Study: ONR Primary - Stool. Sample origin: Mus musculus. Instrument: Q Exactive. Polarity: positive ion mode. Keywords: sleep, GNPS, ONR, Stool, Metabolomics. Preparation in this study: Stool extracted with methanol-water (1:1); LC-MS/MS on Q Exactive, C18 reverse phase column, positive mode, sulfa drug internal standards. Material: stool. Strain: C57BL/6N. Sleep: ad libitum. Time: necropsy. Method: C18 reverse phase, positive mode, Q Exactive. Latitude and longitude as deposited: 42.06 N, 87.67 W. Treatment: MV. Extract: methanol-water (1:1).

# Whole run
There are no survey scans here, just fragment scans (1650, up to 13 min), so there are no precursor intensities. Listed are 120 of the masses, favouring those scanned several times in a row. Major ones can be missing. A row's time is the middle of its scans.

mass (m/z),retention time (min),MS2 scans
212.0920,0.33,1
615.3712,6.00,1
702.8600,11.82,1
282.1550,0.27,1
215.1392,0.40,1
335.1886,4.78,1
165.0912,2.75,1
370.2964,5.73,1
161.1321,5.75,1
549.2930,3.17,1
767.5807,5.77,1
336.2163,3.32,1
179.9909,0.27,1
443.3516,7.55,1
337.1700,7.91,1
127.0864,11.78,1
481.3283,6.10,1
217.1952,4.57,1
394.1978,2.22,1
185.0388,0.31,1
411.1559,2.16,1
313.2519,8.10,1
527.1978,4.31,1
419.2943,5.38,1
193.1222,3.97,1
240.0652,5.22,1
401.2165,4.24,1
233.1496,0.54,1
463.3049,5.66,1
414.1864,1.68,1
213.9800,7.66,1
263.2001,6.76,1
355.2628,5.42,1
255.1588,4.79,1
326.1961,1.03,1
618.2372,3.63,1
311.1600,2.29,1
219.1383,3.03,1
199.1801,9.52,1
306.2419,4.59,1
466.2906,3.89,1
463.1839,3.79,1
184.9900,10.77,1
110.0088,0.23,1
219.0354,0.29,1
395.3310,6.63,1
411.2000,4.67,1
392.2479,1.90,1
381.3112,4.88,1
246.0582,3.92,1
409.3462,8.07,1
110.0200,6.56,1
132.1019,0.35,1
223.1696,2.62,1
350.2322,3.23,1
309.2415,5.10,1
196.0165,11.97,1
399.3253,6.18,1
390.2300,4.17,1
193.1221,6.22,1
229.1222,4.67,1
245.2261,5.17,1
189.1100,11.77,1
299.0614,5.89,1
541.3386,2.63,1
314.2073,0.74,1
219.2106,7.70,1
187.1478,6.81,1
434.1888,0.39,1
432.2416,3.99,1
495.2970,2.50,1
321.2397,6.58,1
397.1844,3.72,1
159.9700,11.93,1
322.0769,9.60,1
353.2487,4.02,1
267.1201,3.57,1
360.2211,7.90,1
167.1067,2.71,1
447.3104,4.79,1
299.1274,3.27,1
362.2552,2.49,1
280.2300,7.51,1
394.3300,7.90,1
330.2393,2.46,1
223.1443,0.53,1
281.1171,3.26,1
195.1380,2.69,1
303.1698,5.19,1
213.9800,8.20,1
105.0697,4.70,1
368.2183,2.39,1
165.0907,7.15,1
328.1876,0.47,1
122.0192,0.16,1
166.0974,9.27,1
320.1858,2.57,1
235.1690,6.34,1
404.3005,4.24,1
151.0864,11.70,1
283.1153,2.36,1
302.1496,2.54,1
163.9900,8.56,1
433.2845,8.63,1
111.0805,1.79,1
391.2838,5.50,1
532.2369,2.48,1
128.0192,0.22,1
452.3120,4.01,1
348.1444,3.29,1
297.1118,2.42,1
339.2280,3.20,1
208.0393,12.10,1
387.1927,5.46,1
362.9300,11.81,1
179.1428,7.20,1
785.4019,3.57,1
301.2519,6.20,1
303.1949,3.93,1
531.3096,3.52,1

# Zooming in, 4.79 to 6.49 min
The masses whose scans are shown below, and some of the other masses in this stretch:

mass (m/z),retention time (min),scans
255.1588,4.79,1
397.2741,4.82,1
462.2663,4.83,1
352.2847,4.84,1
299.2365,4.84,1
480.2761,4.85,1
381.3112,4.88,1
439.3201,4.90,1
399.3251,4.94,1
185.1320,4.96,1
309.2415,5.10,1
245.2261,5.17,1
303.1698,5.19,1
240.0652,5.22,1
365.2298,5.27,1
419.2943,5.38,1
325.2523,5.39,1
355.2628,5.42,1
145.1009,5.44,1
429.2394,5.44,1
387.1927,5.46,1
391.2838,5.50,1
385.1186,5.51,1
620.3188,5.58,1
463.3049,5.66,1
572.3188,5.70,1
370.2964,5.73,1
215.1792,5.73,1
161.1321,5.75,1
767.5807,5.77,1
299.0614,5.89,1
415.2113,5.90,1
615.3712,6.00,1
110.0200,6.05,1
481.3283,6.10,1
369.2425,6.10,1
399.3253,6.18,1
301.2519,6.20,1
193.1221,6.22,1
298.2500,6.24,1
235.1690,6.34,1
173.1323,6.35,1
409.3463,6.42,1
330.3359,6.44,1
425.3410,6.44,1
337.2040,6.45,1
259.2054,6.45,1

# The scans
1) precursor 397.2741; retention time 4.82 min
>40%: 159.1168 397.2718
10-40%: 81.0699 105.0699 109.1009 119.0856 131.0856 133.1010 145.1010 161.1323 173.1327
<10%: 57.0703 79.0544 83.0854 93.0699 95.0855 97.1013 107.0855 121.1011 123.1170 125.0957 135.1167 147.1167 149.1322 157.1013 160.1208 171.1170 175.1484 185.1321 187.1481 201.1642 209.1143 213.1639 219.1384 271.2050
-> Tentative composition C26H37O3+.
Peak assignments:
  397.2718: C26H37O3+ precursor
  271.2050: C19H27O+ loss of C7H10O2
  201.1642: C15H21+ loss of C11H16O3
  173.1327: C13H17+
  161.1323: C12H17+
  159.1168: C12H15+
  149.1322: C11H17+
  147.1167: C11H15+
  145.1010: C11H13+
  135.1167: C10H15+
  133.1010: C10H13+
  131.0856: C10H11+
  121.1011: C9H13+
  119.0856: C9H11+
  109.1009: C8H13+
  107.0855: C8H11+
  105.0699: C8H9+
  95.0855: C7H11+
  93.0699: C7H9+
  81.0699: C6H9+

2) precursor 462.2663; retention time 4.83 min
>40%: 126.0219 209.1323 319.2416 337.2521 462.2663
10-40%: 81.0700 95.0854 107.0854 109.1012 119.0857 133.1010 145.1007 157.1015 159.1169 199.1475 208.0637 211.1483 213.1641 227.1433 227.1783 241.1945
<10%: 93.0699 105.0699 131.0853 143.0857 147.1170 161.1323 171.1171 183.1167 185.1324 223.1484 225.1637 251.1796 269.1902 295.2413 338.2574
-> Tentative composition C26H40NO4S+.
Peak assignments:
  462.2663: C26H40NO4S+ precursor
  337.2521: C24H33O+ loss of C2H7NO3S
  319.2416: C24H31+
  295.2413: C22H31+ loss of C4H9NO4S
  269.1902: C19H25O+ loss of C7H15NO3S
  251.1796: C19H23+
  241.1945: C18H25+
  227.1433: C16H19O+
  225.1637: C17H21+
  223.1484: C17H19+
  213.1641: C16H21+
  211.1483: C16H19+
  209.1323: C16H17+
  208.0637: C7H14NO4S+
  199.1475: C15H19+
  185.1324: C14H17+
  183.1167: C14H15+
  171.1171: C13H15+
  161.1323: C12H17+
  159.1169: C12H15+
  157.1015: C12H13+
  147.1170: C11H15+
  145.1007: C11H13+
  143.0857: C11H11+
  133.1010: C10H13+
  131.0853: C10H11+
  126.0219: C2H8NO3S+
  119.0857: C9H11+
  109.1012: C8H13+
  107.0854: C8H11+
  105.0699: C8H9+
  95.0854: C7H11+
  93.0699: C7H9+
  81.0700: C6H9+

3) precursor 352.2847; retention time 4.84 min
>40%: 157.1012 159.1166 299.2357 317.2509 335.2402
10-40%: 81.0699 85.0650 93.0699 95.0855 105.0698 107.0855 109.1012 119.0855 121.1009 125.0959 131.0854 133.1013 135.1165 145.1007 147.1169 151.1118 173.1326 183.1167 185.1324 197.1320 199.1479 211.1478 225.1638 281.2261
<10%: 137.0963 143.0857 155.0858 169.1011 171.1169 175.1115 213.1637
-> Likely formula C21H34O3 ([M+NH4]+, ion C21H38NO3+). Likely class: Steroids and steroid derivatives.
Structure candidates for C21H34O3 [M+NH4]+, most likely first:
  CC(=O)C1CCC2C3CC(O)C4CC(O)CCC4(C)C3CCC12C: 0.34
  5alpha-pregnan-3alpha,11beta-diol-20-one, CC(=O)C1CCC2C3CCC4CC(O)CCC4(C)C3C(O)CC12C: 0.24
  CC(=O)C1(O)CCC2C3CCC4CC(O)CCC4(C)C3CCC21C: 0.07
  3alpha,12alpha-Dihydroxy-5beta-pregnan-20-one, CC(=O)C1CCC2C3CCC4CC(O)CCC4(C)C3CC(O)C12C: 0.06
  CCC1C(=O)CC2C3CCC4CC(O)C(O)CC4(C)C3CCC12C: 0.03
  other: 0.26
Peak assignments:
  299.2357: C21H31O+ loss of 2 H2O + NH3
  281.2261: C21H29+
  185.1324: C14H17+
  183.1167: C14H15+
  175.1115: C12H15O+
  173.1326: C13H17+
  171.1169: C13H15+
  169.1011: C13H13+
  159.1166: C12H15+
  157.1012: C12H13+
  155.0858: C12H11+
  151.1118: C10H15O+
  147.1169: C11H15+
  145.1007: C11H13+
  143.0857: C11H11+
  137.0963: C9H13O+
  135.1165: C10H15+
  133.1013: C10H13+
  131.0854: C10H11+
  125.0959: C8H13O+
  121.1009: C9H13+
  119.0855: C9H11+
  109.1012: C8H13+
  107.0855: C8H11+
  105.0698: C8H9+
  95.0855: C7H11+
  93.0699: C7H9+
  85.0650: C5H9O+
  81.0699: C6H9+

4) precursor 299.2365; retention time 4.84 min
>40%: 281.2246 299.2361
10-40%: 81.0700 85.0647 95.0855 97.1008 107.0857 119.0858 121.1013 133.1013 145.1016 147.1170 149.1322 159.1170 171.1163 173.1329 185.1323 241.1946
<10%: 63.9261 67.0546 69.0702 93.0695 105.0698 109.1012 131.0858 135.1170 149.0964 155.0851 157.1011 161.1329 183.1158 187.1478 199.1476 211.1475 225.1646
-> Elutes with scan 3, and together they fit one molecule, C21H34O3, as [M+NH4]+ there and [M+H-2H2O]+ here. That would make the ion C21H31O+.
Structure candidates for C21H32O2 [M+H-H2O]+, most likely first:
  5beta-pregnan-3,20-dione, CC(=O)C1CCC2C3CCC4CC(=O)CCC4(C)C3CCC12C: 0.21
  CC(=O)C1CCC2C3CC=C4CCCCC4(C)C3C(O)CC12C: 0.07
  CC(=O)C1CCC2C3CCC4CC=CCC4(C)C3CC(O)C12C (in silico): 0.03
  other: 0.69
Peak assignments:
  299.2361: C21H31O+ precursor
  241.1946: C18H25+ loss of C3H6O
  225.1646: C17H21+ loss of C4H10O
  211.1475: C16H19+ loss of C5H12O
  199.1476: C15H19+ loss of C6H12O
  187.1478: C14H19+ loss of C7H12O
  185.1323: C14H17+ loss of C7H14O
  173.1329: C13H17+ loss of C8H14O
  171.1163: C13H15+ loss of C8H16O
  161.1329: C12H17+ loss of C9H14O
  159.1170: C12H15+ loss of C9H16O
  157.1011: C12H13+ loss of C9H18O
  155.0851: C12H11+ loss of C9H20O
  149.1322: C11H17+ loss of C10H14O
  149.0964: C10H13O+ loss of C11H18
  147.1170: C11H15+ loss of C10H16O
  145.1016: C11H13+ loss of C10H18O
  135.1170: C10H15+ loss of C11H16O
  133.1013: C10H13+ loss of C11H18O
  131.0858: C10H11+ loss of C11H20O
  121.1013: C9H13+ loss of C12H18O
  119.0858: C9H11+ loss of C12H20O
  109.1012: C8H13+ loss of C13H18O
  107.0857: C8H11+ loss of C13H20O
  105.0698: C8H9+ loss of C13H22O
  97.1008: C7H13+
  95.0855: C7H11+
  93.0695: C7H9+
  85.0647: C5H9O+
  81.0700: C6H9+
  69.0702: C5H9+
  67.0546: C5H7+

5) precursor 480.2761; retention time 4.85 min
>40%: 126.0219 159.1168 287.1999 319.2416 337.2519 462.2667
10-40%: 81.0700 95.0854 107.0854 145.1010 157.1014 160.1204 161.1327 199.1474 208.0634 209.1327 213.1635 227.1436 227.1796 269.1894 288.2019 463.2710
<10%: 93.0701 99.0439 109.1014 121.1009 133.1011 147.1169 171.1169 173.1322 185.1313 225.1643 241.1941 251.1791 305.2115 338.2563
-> Tentative composition C26H42NO5S+.
Peak assignments:
  462.2667: C26H40NO4S+ loss of H2O
  337.2519: C24H33O+
  319.2416: C24H31+
  305.2115: C19H29O3+ loss of C7H13NO2S
  287.1999: C19H27O2+ loss of C7H15NO3S
  269.1894: C19H25O+
  251.1791: C19H23+
  241.1941: C18H25+
  227.1796: C17H23+
  227.1436: C16H19O+
  225.1643: C17H21+
  213.1635: C16H21+
  209.1327: C16H17+
  208.0634: C7H14NO4S+
  199.1474: C15H19+
  173.1322: C13H17+
  171.1169: C13H15+
  161.1327: C12H17+
  159.1168: C12H15+
  157.1014: C12H13+
  147.1169: C11H15+
  145.1010: C11H13+
  133.1011: C10H13+
  126.0219: C2H8NO3S+
  121.1009: C9H13+
  109.1014: C8H13+
  107.0854: C8H11+
  99.0439: C5H7O2+
  95.0854: C7H11+
  93.0701: C7H9+
  81.0700: C6H9+

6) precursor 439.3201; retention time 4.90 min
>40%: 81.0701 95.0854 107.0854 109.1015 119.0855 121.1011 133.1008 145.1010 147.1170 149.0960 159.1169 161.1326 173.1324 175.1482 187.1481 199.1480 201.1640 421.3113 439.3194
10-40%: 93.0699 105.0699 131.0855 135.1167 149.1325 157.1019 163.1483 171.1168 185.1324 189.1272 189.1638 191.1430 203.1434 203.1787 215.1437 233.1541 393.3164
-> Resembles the [M+H-H2O]+ spectrum of 9-acetyl-17-hydroxy-10,14-dimethyl-20-oxahexacyclo[11.9.0.0<2,10>.0<4,9>.0<14, 19>.0<19,21>]docosane (CC(=O)C12CCCCC1CC1C3CC4OC45CC(O)CCC5(C)C3CCC12C, m/z 369.2788); the precursor differs by +C4H6O. Ion formula C29H43O3+. The formula is firmer than the structure.
Peak assignments:
  439.3194: C29H43O3+ precursor
  421.3113: C29H41O2+ loss of H2O
  215.1437: C15H19O+
  203.1434: C14H19O+
  201.1640: C15H21+
  199.1480: C15H19+
  191.1430: C13H19O+
  189.1272: C13H17O+
  187.1481: C14H19+
  185.1324: C14H17+
  175.1482: C13H19+
  173.1324: C13H17+
  171.1168: C13H15+
  161.1326: C12H17+
  159.1169: C12H15+
  157.1019: C12H13+
  149.1325: C11H17+
  149.0960: C10H13O+
  147.1170: C11H15+
  145.1010: C11H13+
  135.1167: C10H15+
  133.1008: C10H13+
  131.0855: C10H11+
  121.1011: C9H13+
  119.0855: C9H11+
  109.1015: C8H13+
  107.0854: C8H11+
  105.0699: C8H9+
  95.0854: C7H11+
  93.0699: C7H9+
  81.0701: C6H9+

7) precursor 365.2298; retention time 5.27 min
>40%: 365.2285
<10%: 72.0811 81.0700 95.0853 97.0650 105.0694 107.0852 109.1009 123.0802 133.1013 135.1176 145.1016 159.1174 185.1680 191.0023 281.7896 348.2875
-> Composition C19H34NaO5+; not identified further. This ion alone may not settle the call.
Peak assignments:
  365.2285: C19H34NaO5+ precursor
  159.1174: C12H15+
  145.1016: C11H13+
  135.1176: C10H15+
  133.1013: C10H13+
  123.0802: C8H11O+
  109.1009: C8H13+
  107.0852: C8H11+
  105.0694: C8H9+
  97.0650: C6H9O+
  95.0853: C7H11+
  81.0700: C6H9+

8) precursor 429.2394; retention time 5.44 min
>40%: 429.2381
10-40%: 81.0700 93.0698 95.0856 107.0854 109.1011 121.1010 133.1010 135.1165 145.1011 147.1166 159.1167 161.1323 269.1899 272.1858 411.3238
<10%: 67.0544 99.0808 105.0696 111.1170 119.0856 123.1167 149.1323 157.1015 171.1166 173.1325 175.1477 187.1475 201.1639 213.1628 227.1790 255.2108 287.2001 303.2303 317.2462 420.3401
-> Level 3: related to the [M+K]+ ion of 3Beta-Hydroxy-23,24-Bisnorchol-5-Enic Acid, CC(C(=O)O)C1CCC2C3CC=C4CC(O)CCC4(C)C3CCC12C, with +C2H4O (+44.0262 Da). Ion C24H38KO4+, neutral C24H38O4. The scaffold is a hypothesis.
Peak assignments:
  429.2381: C24H38KO4+ precursor
  255.2108: C19H27+ loss of C5H11KO4
  227.1790: C17H23+
  213.1628: C16H21+
  201.1639: C15H21+
  187.1475: C14H19+
  175.1477: C13H19+
  173.1325: C13H17+
  171.1166: C13H15+
  161.1323: C12H17+
  159.1167: C12H15+
  157.1015: C12H13+
  149.1323: C11H17+
  147.1166: C11H15+
  145.1011: C11H13+
  135.1165: C10H15+
  133.1010: C10H13+
  123.1167: C9H15+
  121.1010: C9H13+
  119.0856: C9H11+
  111.1170: C8H15+
  109.1011: C8H13+
  107.0854: C8H11+
  105.0696: C8H9+
  99.0808: C6H11O+
  95.0856: C7H11+
  93.0698: C7H9+
  81.0700: C6H9+
  67.0544: C5H7+

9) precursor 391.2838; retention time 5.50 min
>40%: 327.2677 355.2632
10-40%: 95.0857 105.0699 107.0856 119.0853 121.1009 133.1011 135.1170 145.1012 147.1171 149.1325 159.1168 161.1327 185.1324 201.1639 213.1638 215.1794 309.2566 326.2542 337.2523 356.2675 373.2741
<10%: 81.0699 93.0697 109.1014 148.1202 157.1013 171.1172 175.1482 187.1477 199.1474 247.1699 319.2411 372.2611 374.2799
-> Comes out with scan 8, and the two masses fit one molecule, C24H38O4, as [M+K]+ there and [M+H]+ here. C24H38O4, [M+H]+: 12-Ketolithocholic acid or an isomer (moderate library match). CC(CCC(=O)O)C1CCC2C3CCC4CC(O)CCC4(C)C3CC(=O)C12C. (Lipids and lipid-like molecules / Steroids and steroid derivatives).
Peak assignments:
  373.2741: C24H37O3+ loss of H2O
  355.2632: C24H35O2+ loss of 2 H2O
  337.2523: C24H33O+ loss of 3 H2O
  327.2677: C23H35O+ loss of CH2O2 + H2O
  319.2411: C24H31+
  309.2566: C23H33+
  247.1699: C16H23O2+ loss of C8H16O2
  215.1794: C16H23+ loss of C8H16O4
  213.1638: C16H21+ loss of C8H18O4
  201.1639: C15H21+ loss of C9H18O4
  199.1474: C15H19+ loss of C9H20O4
  187.1477: C14H19+
  185.1324: C14H17+
  175.1482: C13H19+
  171.1172: C13H15+
  161.1327: C12H17+
  159.1168: C12H15+
  157.1013: C12H13+
  149.1325: C11H17+
  147.1171: C11H15+
  145.1012: C11H13+
  135.1170: C10H15+
  133.1011: C10H13+
  121.1009: C9H13+
  119.0853: C9H11+
  109.1014: C8H13+
  107.0856: C8H11+
  105.0699: C8H9+
  95.0857: C7H11+

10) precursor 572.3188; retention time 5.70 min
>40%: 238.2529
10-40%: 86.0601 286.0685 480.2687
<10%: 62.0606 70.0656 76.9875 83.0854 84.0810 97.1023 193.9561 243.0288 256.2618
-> Low-mass fragments fit 86.0601 C4H8NO+, 84.0810 C5H10N+, 83.0854 C6H11+, 70.0656 C4H8N+, 62.0606 C2H8NO+. No formula scored well. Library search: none.

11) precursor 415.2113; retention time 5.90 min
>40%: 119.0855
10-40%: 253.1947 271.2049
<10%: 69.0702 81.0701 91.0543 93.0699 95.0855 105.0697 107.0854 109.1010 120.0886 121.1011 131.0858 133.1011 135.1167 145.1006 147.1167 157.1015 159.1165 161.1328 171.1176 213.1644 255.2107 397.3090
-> Composition C24H31O6+; not identified further.
Peak assignments:
  271.2049: C19H27O+ loss of C5H4O5
  253.1947: C19H25+ loss of C5H6O6
  157.1015: C12H13+
  147.1167: C11H15+
  135.1167: C10H15+
  133.1011: C10H13+
  119.0855: C9H11+
  109.1010: C8H13+
  107.0854: C8H11+
  95.0855: C7H11+
  81.0701: C6H9+
  69.0702: C5H9+

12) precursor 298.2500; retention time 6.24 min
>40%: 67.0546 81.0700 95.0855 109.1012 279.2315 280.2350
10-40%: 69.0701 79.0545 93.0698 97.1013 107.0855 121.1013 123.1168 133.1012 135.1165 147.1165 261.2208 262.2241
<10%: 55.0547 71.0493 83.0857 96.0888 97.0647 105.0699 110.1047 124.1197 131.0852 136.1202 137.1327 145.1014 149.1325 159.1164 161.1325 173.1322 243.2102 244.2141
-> Low-mass fragments fit 161.1325 C12H17+, 149.1325 C11H17+, 147.1165 C11H15+, 137.1327 C10H17+, 135.1165 C10H15+, 133.1012 C10H13+, 123.1168 C9H15+, 121.1013 C9H13+, 109.1012 C8H13+, 107.0855 C8H11+, 105.0699 C8H9+, 97.1013 C7H13+, 97.0647 C6H9O+, 95.0855 C7H11+, 93.0698 C7H9+, 83.0857 C6H11+, 81.0700 C6H9+, 79.0545 C6H7+, 71.0493 C4H7O+, 69.0701 C5H9+, 67.0546 C5H7+, 55.0547 C4H7+. No formula scored well. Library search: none.

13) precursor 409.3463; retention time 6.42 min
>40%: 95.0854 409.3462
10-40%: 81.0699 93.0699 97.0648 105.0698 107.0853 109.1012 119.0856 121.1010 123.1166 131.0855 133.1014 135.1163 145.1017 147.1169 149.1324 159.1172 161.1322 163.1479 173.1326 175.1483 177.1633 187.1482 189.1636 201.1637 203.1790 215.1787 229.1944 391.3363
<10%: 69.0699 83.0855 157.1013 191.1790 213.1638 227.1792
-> Level 3: related to the [M+H-H2O]+ ion of 24-oxocholesterol (LMST01010133), CC(C)C(=O)CCC(C)C1CCC2C3CC=C4CC(O)CCC4(C)C3CCC12C, with +C2H2 (+26.0157 Da). Ion formula C29H45O+. Suggests C2H2 more (two carbons and a double bond). The scaffold is a hypothesis.
Peak assignments:
  409.3462: C29H45O+ precursor
  391.3363: C29H43+ loss of H2O
  229.1944: C17H25+ loss of C12H20O
  227.1792: C17H23+ loss of C12H22O
  215.1787: C16H23+ loss of C13H22O
  213.1638: C16H21+ loss of C13H24O
  203.1790: C15H23+
  201.1637: C15H21+
  189.1636: C14H21+
  187.1482: C14H19+
  177.1633: C13H21+
  175.1483: C13H19+
  173.1326: C13H17+
  163.1479: C12H19+
  161.1322: C12H17+
  159.1172: C12H15+
  157.1013: C12H13+
  149.1324: C11H17+
  147.1169: C11H15+
  145.1017: C11H13+
  135.1163: C10H15+
  133.1014: C10H13+
  131.0855: C10H11+
  123.1166: C9H15+
  121.1010: C9H13+
  119.0856: C9H11+
  109.1012: C8H13+
  107.0853: C8H11+
  105.0698: C8H9+
  97.0648: C6H9O+
  95.0854: C7H11+
  93.0699: C7H9+
  83.0855: C6H11+
  81.0699: C6H9+
  69.0699: C5H9+

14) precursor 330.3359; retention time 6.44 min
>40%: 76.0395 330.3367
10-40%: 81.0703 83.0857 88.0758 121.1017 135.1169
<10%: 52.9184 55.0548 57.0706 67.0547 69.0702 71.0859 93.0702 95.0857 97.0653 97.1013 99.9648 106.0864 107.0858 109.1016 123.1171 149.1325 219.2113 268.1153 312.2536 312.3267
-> Composition C20H44NO2+; not identified further.
Peak assignments:
  330.3367: C20H44NO2+ precursor
  312.3267: C20H42NO+ loss of H2O
  149.1325: C11H17+
  135.1169: C10H15+
  121.1017: C9H13+
  109.1016: C8H13+
  107.0858: C8H11+
  97.1013: C7H13+
  95.0857: C7H11+
  83.0857: C6H11+
  81.0703: C6H9+
  71.0859: C5H11+
  69.0702: C5H9+
  67.0547: C5H7+
  57.0706: C4H9+
  55.0548: C4H7+

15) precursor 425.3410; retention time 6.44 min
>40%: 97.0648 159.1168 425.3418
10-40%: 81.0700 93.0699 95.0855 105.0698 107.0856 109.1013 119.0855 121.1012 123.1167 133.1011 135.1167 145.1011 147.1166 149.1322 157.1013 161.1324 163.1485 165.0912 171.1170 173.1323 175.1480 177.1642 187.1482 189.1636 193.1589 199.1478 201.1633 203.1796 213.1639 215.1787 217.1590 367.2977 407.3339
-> Composition C29H45O2+; not identified further.
Peak assignments:
  425.3418: C29H45O2+ precursor
  217.1590: C15H21O+
  215.1787: C16H23+
  213.1639: C16H21+
  203.1796: C15H23+
  201.1633: C15H21+
  199.1478: C15H19+
  193.1589: C13H21O+
  189.1636: C14H21+
  187.1482: C14H19+
  177.1642: C13H21+
  175.1480: C13H19+
  173.1323: C13H17+
  171.1170: C13H15+
  165.0912: C10H13O2+
  163.1485: C12H19+
  161.1324: C12H17+
  159.1168: C12H15+
  157.1013: C12H13+
  149.1322: C11H17+
  147.1166: C11H15+
  145.1011: C11H13+
  135.1167: C10H15+
  133.1011: C10H13+
  123.1167: C9H15+
  121.1012: C9H13+
  119.0855: C9H11+
  109.1013: C8H13+
  107.0856: C8H11+
  105.0698: C8H9+
  97.0648: C6H9O+
  95.0855: C7H11+
  93.0699: C7H9+
  81.0700: C6H9+

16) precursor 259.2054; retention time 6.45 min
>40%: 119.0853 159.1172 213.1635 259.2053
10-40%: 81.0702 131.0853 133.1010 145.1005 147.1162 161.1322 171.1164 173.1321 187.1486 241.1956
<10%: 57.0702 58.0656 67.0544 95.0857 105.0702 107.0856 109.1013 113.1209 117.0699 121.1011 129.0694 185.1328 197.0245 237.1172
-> Composition C18H27O+; not identified further.
Peak assignments:
  259.2053: C18H27O+ precursor
  241.1956: C18H25+ loss of H2O
  213.1635: C16H21+ loss of C2H6O
  187.1486: C14H19+ loss of C4H8O
  185.1328: C14H17+ loss of C4H10O
  173.1321: C13H17+ loss of C5H10O
  171.1164: C13H15+ loss of C5H12O
  161.1322: C12H17+ loss of C6H10O
  159.1172: C12H15+ loss of C6H12O
  147.1162: C11H15+ loss of C7H12O
  145.1005: C11H13+ loss of C7H14O
  133.1010: C10H13+ loss of C8H14O
  131.0853: C10H11+ loss of C8H16O
  129.0694: C10H9+ loss of C8H18O
  121.1011: C9H13+ loss of C9H14O
  119.0853: C9H11+ loss of C9H16O
  117.0699: C9H9+ loss of C9H18O
  109.1013: C8H13+ loss of C10H14O
  107.0856: C8H11+ loss of C10H16O
  105.0702: C8H9+ loss of C10H18O
  95.0857: C7H11+ loss of C11H16O
  81.0702: C6H9+ loss of C12H18O
  67.0544: C5H7+ loss of C13H20O
  57.0702: C4H9+

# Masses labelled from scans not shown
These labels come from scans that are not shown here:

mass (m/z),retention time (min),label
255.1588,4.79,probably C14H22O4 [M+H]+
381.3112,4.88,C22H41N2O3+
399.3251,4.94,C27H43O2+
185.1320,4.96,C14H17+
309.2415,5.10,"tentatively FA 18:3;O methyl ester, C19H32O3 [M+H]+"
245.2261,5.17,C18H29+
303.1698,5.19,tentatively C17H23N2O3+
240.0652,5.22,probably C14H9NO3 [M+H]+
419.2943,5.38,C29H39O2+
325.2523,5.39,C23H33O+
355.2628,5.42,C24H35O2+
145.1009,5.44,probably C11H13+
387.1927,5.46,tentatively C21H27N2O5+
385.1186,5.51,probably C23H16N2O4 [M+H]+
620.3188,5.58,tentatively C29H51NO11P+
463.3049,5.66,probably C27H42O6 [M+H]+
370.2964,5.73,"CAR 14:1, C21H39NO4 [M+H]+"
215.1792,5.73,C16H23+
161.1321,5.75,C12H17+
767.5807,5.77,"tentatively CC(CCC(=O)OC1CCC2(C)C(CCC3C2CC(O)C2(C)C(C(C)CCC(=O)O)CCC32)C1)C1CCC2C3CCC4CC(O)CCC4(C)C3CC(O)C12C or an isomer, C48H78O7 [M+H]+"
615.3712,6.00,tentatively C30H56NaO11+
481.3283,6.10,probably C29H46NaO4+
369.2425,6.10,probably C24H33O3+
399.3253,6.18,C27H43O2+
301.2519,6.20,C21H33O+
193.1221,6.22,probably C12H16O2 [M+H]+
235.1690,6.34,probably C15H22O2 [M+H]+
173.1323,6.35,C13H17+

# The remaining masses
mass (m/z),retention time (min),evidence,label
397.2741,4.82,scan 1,tentatively C26H37O3+
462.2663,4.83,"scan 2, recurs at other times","tentatively C26H40NO4S+ (perhaps background, or a peak's tail)"
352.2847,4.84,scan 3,probably C21H34O3 [M+NH4]+
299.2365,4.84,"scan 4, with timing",probably [M+H-2H2O]+ of the molecule that gives 352.2847 (C21H34O3)
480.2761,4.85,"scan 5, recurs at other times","tentatively C26H42NO5S+ (perhaps background, or a peak's tail)"
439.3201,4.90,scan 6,C29H43O3+
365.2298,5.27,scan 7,probably C19H34NaO5+
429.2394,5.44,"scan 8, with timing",probably [M+K]+ of the molecule that gives 391.2838 (tentatively 12-Ketolithocholic acid or an isomer)
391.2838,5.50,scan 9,"tentatively 12-Ketolithocholic acid or an isomer, C24H38O4 [M+H]+"
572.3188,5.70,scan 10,unlabelled
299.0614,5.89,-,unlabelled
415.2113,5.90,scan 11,C24H31O6+
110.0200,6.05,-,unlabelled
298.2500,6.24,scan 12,unlabelled
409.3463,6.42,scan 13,C29H45O+
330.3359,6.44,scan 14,C20H44NO2+
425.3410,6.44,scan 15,C29H45O2+
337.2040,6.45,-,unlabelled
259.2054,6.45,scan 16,C18H27O+

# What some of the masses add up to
- At 4.84 min, 2 masses probably come from one molecule, C21H34O3: 352.2847 [M+NH4]+ and 299.2365 [M+H-2H2O]+.
- At 5.50 min, 2 masses probably come from one molecule, tentatively 12-Ketolithocholic acid or an isomer (C24H38O4): 391.2838 [M+H]+ and 429.2394 [M+K]+.